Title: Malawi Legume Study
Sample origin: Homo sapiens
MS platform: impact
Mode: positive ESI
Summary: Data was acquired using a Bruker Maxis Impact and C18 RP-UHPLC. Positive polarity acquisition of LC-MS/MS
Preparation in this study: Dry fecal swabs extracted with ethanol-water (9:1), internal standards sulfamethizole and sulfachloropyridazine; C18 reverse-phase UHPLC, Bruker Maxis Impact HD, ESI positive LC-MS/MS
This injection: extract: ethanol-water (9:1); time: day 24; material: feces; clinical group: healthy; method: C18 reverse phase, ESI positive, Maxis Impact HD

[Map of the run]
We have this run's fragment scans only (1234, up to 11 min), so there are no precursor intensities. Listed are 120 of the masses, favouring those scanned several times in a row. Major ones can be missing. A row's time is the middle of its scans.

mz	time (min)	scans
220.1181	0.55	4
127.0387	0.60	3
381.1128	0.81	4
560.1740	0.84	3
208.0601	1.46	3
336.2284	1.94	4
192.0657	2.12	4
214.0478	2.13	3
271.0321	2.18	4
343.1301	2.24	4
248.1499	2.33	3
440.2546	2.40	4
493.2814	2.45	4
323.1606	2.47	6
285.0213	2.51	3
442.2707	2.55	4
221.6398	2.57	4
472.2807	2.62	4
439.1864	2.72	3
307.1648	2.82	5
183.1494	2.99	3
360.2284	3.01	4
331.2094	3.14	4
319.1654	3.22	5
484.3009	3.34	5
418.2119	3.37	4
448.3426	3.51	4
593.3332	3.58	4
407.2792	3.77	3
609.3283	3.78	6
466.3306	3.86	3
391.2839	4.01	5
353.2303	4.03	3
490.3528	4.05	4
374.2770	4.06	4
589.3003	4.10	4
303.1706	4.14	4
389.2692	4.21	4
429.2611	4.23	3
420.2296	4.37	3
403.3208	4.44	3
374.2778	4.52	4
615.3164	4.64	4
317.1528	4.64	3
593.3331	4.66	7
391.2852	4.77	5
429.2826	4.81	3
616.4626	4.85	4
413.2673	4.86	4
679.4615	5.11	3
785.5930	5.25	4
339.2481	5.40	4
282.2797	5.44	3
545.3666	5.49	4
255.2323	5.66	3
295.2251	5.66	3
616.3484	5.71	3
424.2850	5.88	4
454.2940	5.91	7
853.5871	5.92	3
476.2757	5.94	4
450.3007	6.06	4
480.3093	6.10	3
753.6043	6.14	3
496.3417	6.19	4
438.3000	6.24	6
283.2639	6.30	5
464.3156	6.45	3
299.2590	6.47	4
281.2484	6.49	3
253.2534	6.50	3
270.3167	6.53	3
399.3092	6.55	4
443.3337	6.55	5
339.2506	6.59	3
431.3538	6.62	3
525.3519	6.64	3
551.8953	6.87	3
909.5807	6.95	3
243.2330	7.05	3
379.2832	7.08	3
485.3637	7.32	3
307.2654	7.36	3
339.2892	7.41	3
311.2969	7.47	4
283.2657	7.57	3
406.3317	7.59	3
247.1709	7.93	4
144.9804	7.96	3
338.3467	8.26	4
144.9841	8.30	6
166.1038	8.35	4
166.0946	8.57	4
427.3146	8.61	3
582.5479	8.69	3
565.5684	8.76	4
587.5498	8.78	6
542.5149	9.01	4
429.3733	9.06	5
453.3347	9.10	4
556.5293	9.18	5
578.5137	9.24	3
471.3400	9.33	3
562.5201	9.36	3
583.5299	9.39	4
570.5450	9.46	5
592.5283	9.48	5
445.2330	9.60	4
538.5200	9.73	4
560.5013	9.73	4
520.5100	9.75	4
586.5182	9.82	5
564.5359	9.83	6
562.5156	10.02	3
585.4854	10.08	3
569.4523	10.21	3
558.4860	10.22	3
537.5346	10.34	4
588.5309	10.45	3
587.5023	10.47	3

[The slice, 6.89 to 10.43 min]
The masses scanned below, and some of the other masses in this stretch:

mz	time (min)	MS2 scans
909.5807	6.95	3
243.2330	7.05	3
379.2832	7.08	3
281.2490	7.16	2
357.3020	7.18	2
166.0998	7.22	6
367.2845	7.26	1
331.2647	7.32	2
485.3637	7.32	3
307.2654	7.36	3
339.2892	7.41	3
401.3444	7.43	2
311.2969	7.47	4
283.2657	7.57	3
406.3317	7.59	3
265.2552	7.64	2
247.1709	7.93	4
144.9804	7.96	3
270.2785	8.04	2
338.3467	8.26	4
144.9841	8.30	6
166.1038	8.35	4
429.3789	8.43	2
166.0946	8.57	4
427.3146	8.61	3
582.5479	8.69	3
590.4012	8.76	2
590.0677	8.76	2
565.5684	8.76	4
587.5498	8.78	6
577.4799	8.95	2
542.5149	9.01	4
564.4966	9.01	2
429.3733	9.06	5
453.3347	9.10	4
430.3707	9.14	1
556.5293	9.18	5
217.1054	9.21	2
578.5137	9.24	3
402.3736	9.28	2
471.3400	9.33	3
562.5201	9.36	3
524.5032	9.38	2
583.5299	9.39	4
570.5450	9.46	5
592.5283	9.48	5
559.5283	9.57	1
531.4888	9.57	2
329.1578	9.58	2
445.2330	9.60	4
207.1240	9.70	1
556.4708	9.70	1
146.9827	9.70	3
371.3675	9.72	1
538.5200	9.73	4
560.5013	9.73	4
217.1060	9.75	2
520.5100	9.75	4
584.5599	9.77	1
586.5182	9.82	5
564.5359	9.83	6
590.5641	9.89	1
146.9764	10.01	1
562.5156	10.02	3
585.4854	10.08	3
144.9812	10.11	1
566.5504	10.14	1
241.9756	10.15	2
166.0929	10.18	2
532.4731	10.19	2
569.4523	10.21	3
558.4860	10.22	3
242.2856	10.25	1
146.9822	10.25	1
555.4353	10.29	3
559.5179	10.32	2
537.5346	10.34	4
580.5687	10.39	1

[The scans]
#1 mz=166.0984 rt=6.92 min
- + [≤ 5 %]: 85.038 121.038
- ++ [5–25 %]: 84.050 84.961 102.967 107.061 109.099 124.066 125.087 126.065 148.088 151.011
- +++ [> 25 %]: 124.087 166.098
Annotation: Ion formula probably C8H12N3O+. A better scan would help confirm this.

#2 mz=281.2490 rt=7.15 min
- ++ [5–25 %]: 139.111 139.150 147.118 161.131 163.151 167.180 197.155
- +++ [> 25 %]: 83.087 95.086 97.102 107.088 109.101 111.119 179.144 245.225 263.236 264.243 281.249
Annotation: The ion is C18H33O2+. A better scan would help confirm this. (p = 0.98).
Peaks:
  83.087 C6H11+
  95.086 C7H11+
  97.102 C7H13+
  109.101 C8H13+
  139.111 C9H15O+
  147.118 C11H15+
  167.180 C12H23+
  179.144 C12H19O+
  197.155 C12H21O2+ (C6H12 lost)
  245.225 C18H29+ (2 H2O lost)
  263.236 C18H31O+ (H2O lost)
  281.249 C18H33O2+ precursor

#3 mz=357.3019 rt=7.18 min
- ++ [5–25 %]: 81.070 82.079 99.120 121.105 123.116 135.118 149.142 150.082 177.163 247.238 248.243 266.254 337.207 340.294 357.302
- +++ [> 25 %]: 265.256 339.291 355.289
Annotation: The ion is C21H41O4+. Some main peaks are unassigned, so the spectrum may be mixed.

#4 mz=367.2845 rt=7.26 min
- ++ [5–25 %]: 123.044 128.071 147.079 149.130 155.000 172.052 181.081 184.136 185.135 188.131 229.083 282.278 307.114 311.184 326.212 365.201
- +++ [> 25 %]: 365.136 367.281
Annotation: Ion formula probably C20H40NaO4+. This ion alone may not settle the call. Some main peaks are unassigned, so the spectrum may be mixed.

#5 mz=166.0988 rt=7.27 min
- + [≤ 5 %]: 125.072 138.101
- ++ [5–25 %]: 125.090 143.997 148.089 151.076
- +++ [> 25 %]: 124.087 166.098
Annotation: Ranked ion formulas (unconfirmed): C8H12N3O+, score 0.08. Neutral losses: H2O to 148.089, C2H2O to 124.087.

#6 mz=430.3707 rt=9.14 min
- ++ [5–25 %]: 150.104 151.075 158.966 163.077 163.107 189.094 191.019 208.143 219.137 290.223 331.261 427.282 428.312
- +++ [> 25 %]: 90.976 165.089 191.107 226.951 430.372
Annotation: Fragments with one fitting formula: 163.107 C6H15N2O3+.

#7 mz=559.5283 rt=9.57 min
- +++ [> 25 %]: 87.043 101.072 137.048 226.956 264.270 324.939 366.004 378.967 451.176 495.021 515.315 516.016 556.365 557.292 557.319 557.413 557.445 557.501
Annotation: Fragments with one fitting formula: 101.072 C4H9N2O+.

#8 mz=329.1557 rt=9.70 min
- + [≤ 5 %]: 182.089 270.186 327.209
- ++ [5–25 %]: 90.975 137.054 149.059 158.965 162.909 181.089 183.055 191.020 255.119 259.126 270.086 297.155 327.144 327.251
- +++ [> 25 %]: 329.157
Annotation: Not annotated.

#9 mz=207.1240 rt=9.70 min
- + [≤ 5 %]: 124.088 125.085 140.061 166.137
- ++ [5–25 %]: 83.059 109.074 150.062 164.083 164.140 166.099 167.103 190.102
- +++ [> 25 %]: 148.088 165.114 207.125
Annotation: The ion is C10H15N4O+. A better scan would help confirm this. (p = 0.95).
Peaks:
  83.059 C4H7N2+
  148.088 C8H10N3+ (C2H5NO lost)
  165.114 C8H13N4+ (C2H2O lost)
  207.125 C10H15N4O+ precursor

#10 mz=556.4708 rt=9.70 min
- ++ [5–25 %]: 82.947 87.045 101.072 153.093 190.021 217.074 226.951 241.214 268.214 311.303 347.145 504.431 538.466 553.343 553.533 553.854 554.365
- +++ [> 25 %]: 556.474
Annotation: Ion formula probably C36H62NO3+. A better scan would help confirm this.

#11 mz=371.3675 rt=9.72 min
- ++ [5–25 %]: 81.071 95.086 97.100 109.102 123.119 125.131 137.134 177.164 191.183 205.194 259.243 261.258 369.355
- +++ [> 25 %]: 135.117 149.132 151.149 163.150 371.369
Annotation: Ion formula probably C27H47+. (p = 0.84).
Peaks:
  81.071 C6H9+
  95.086 C7H11+
  97.100 C7H13+
  109.102 C8H13+
  135.117 C10H15+
  149.132 C11H17+
  151.149 C11H19+
  177.164 C13H21+
  205.194 C15H25+
  259.243 C19H31+
  261.258 C19H33+
  371.369 C27H47+ precursor

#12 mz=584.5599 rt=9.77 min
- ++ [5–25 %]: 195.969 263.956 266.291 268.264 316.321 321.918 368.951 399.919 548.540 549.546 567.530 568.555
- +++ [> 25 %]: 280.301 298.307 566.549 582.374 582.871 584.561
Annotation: Ion formula probably C36H74NO4+.

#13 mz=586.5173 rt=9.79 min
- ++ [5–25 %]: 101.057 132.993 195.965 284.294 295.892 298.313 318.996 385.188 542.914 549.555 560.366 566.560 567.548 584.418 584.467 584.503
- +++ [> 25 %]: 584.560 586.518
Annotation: The ion is C36H69NNaO3+. This ion alone may not settle the call.

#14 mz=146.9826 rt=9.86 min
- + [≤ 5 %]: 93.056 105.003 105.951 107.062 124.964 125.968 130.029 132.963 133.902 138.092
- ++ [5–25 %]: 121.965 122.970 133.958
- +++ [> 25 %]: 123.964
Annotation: Reads as inorganic or metal-containing ion. (p = 0.80)

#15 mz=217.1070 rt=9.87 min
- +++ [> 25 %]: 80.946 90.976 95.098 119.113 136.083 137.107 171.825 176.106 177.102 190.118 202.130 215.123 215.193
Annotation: Reads as inorganic or metal-containing ion. A better scan would help confirm this. (p = 0.73)

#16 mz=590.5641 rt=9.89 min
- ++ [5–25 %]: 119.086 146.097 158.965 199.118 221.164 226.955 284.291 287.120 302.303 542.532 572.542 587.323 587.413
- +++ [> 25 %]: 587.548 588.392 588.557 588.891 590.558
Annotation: Fragments with one fitting formula: 146.097 C10H12N+, 119.086 C9H11+.

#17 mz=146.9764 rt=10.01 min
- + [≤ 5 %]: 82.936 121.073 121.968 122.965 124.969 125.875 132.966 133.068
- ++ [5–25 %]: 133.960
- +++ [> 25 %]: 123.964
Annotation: Reads as inorganic or metal-containing ion. (p = 0.80)

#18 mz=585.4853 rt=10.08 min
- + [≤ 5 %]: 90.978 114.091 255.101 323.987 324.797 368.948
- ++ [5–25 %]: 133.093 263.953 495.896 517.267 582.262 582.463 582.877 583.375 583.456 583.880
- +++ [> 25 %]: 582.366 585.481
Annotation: Ion formula probably C36H66NaO4+. A better scan would help confirm this.

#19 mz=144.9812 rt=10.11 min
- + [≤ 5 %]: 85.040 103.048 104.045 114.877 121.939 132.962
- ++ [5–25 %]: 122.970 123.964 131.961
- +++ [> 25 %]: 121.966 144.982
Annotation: Reads as inorganic or metal-containing ion. (p = 0.80)

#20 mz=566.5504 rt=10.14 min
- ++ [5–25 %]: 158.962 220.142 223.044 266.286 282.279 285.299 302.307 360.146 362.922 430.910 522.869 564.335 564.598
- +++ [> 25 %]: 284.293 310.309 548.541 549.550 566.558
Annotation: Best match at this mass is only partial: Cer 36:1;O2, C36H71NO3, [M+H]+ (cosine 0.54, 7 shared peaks). Ranked ion formulas (unconfirmed): C36H72NO3+, score 0.92. The first would be C36H71NO3 as [M+H]+. If C36H72NO3+: peaks explained: 548.541 C36H70NO2+, 310.309 C20H40NO+, 302.307 C18H40NO2+, 284.293 C18H38NO+, 282.279 C18H36NO+, 266.286 C18H36N+. Neutral losses: H2O to 548.541.

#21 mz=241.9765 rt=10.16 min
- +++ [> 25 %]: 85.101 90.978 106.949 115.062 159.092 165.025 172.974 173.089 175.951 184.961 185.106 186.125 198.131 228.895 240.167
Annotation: Ion formula probably C10H6KNO2P+. A better scan would help confirm this.

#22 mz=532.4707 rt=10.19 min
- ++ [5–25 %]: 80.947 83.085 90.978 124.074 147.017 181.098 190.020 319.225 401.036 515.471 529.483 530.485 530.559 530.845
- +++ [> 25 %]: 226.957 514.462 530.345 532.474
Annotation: Ion formula probably C34H62NO3+. A better scan would help confirm this.

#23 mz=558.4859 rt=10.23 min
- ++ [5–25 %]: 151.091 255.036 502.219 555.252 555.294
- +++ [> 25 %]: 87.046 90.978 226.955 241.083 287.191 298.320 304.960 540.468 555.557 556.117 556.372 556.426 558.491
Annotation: Ion formula probably C36H64NO3+. A better scan would help confirm this. Some main peaks are unassigned, so the spectrum may be mixed.

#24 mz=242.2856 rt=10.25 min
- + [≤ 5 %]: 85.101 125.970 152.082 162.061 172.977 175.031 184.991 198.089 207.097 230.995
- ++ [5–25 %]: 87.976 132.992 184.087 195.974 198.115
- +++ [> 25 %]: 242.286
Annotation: Ion formula probably C16H36N+. A better scan would help confirm this.

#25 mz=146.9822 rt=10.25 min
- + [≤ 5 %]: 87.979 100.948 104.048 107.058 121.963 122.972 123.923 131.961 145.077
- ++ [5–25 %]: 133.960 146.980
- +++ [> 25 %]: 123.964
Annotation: Reads as inorganic or metal-containing ion. (p = 0.80)

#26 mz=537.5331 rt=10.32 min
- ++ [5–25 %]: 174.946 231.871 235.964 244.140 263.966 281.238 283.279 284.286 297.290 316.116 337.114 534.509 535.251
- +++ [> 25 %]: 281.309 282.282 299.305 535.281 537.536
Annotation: Ion formula probably C34H69N2O2+. A better scan would help confirm this. Some main peaks are unassigned, so the spectrum may be mixed.

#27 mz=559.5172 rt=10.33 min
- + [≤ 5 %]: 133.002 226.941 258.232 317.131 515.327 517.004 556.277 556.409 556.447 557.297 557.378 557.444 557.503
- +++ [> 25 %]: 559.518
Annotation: Ion formula probably C34H68N2NaO2+. This ion alone may not settle the call.

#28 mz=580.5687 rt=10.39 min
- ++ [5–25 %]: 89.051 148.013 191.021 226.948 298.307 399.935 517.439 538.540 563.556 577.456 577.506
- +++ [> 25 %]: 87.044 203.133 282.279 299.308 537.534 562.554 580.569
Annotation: Ion formula probably C37H74NO3+. Some main peaks are unassigned, so the spectrum may be mixed.

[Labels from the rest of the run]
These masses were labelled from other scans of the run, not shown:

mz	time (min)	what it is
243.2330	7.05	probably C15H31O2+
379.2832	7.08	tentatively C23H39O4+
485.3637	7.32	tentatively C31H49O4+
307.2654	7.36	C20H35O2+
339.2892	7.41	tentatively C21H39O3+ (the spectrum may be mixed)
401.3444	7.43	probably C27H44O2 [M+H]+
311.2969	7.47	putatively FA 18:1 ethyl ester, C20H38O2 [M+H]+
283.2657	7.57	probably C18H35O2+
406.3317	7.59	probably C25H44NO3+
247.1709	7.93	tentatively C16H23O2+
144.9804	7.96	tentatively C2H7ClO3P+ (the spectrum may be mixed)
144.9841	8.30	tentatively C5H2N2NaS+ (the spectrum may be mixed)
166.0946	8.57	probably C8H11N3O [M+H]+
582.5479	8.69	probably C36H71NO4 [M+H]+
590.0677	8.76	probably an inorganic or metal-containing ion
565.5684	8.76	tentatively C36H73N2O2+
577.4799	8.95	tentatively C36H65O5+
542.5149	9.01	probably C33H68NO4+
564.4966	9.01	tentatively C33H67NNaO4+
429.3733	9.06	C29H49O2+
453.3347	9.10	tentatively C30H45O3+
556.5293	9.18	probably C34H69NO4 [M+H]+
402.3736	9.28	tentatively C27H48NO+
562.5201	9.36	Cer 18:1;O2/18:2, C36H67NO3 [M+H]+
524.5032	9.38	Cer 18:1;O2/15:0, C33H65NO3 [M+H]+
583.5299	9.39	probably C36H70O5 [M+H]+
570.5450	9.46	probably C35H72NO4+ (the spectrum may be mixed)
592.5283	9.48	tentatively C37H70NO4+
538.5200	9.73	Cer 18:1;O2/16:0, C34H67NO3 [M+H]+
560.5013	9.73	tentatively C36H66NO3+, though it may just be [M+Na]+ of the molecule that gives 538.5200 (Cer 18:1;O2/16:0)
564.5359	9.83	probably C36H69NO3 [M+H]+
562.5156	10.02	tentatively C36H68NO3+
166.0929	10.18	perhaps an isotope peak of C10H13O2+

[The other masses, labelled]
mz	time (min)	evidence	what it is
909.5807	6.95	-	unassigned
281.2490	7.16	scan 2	probably C18H33O2+
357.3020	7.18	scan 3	probably C21H41O4+ (the spectrum may be mixed)
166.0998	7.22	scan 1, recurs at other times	tentatively C8H12N3O+ (perhaps background, or a peak's tail)
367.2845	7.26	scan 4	tentatively C20H40NaO4+ (the spectrum may be mixed)
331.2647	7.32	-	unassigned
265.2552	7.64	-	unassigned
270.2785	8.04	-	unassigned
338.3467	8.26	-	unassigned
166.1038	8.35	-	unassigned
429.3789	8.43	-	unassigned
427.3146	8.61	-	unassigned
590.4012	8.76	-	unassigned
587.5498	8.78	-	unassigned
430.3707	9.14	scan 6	unassigned
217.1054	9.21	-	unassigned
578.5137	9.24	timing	probably [M+Na]+ of the molecule that gives 556.5293 (C34H69NO4)
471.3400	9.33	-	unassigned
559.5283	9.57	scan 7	unassigned
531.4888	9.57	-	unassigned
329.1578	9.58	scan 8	unassigned
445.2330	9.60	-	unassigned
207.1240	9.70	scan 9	probably C10H15N4O+
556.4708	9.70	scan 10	tentatively C36H62NO3+
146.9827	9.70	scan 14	probably an inorganic or metal-containing ion
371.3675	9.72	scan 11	tentatively C27H47+
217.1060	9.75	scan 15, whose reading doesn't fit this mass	unassigned
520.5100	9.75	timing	probably [M+H-H2O]+ of the molecule that gives 538.5200 (Cer 18:1;O2/16:0)
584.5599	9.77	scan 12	tentatively C36H74NO4+
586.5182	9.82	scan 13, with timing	probably [M+Na]+ of the molecule that gives 564.5359 (C36H69NO3)
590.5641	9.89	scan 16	unassigned
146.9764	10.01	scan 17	probably an inorganic or metal-containing ion
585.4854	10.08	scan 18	tentatively C36H66NaO4+
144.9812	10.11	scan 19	probably an inorganic or metal-containing ion
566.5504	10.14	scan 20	unassigned
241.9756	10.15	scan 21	tentatively C10H6KNO2P+
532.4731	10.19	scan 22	tentatively C34H62NO3+
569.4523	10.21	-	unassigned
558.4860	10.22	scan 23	tentatively C36H64NO3+ (the spectrum may be mixed)
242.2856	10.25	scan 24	tentatively C16H36N+
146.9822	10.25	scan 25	probably an inorganic or metal-containing ion
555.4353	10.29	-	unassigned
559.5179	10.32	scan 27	tentatively C34H68N2NaO2+
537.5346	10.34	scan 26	tentatively C34H69N2O2+ (the spectrum may be mixed)
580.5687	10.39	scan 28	tentatively C37H74NO3+ (the spectrum may be mixed)

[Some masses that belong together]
- At 9.18 min, 2 masses probably come from one molecule, C34H69NO4: 556.5293 [M+H]+ and 578.5137 [M+Na]+.
- At 9.73 min, 2 masses probably come from one molecule, Cer 18:1;O2/16:0 (C34H67NO3): 538.5200 [M+H]+ and 520.5100 [M+H-H2O]+.
- At 9.83 min, 2 masses probably come from one molecule, C36H69NO3: 564.5359 [M+H]+ and 586.5182 [M+Na]+.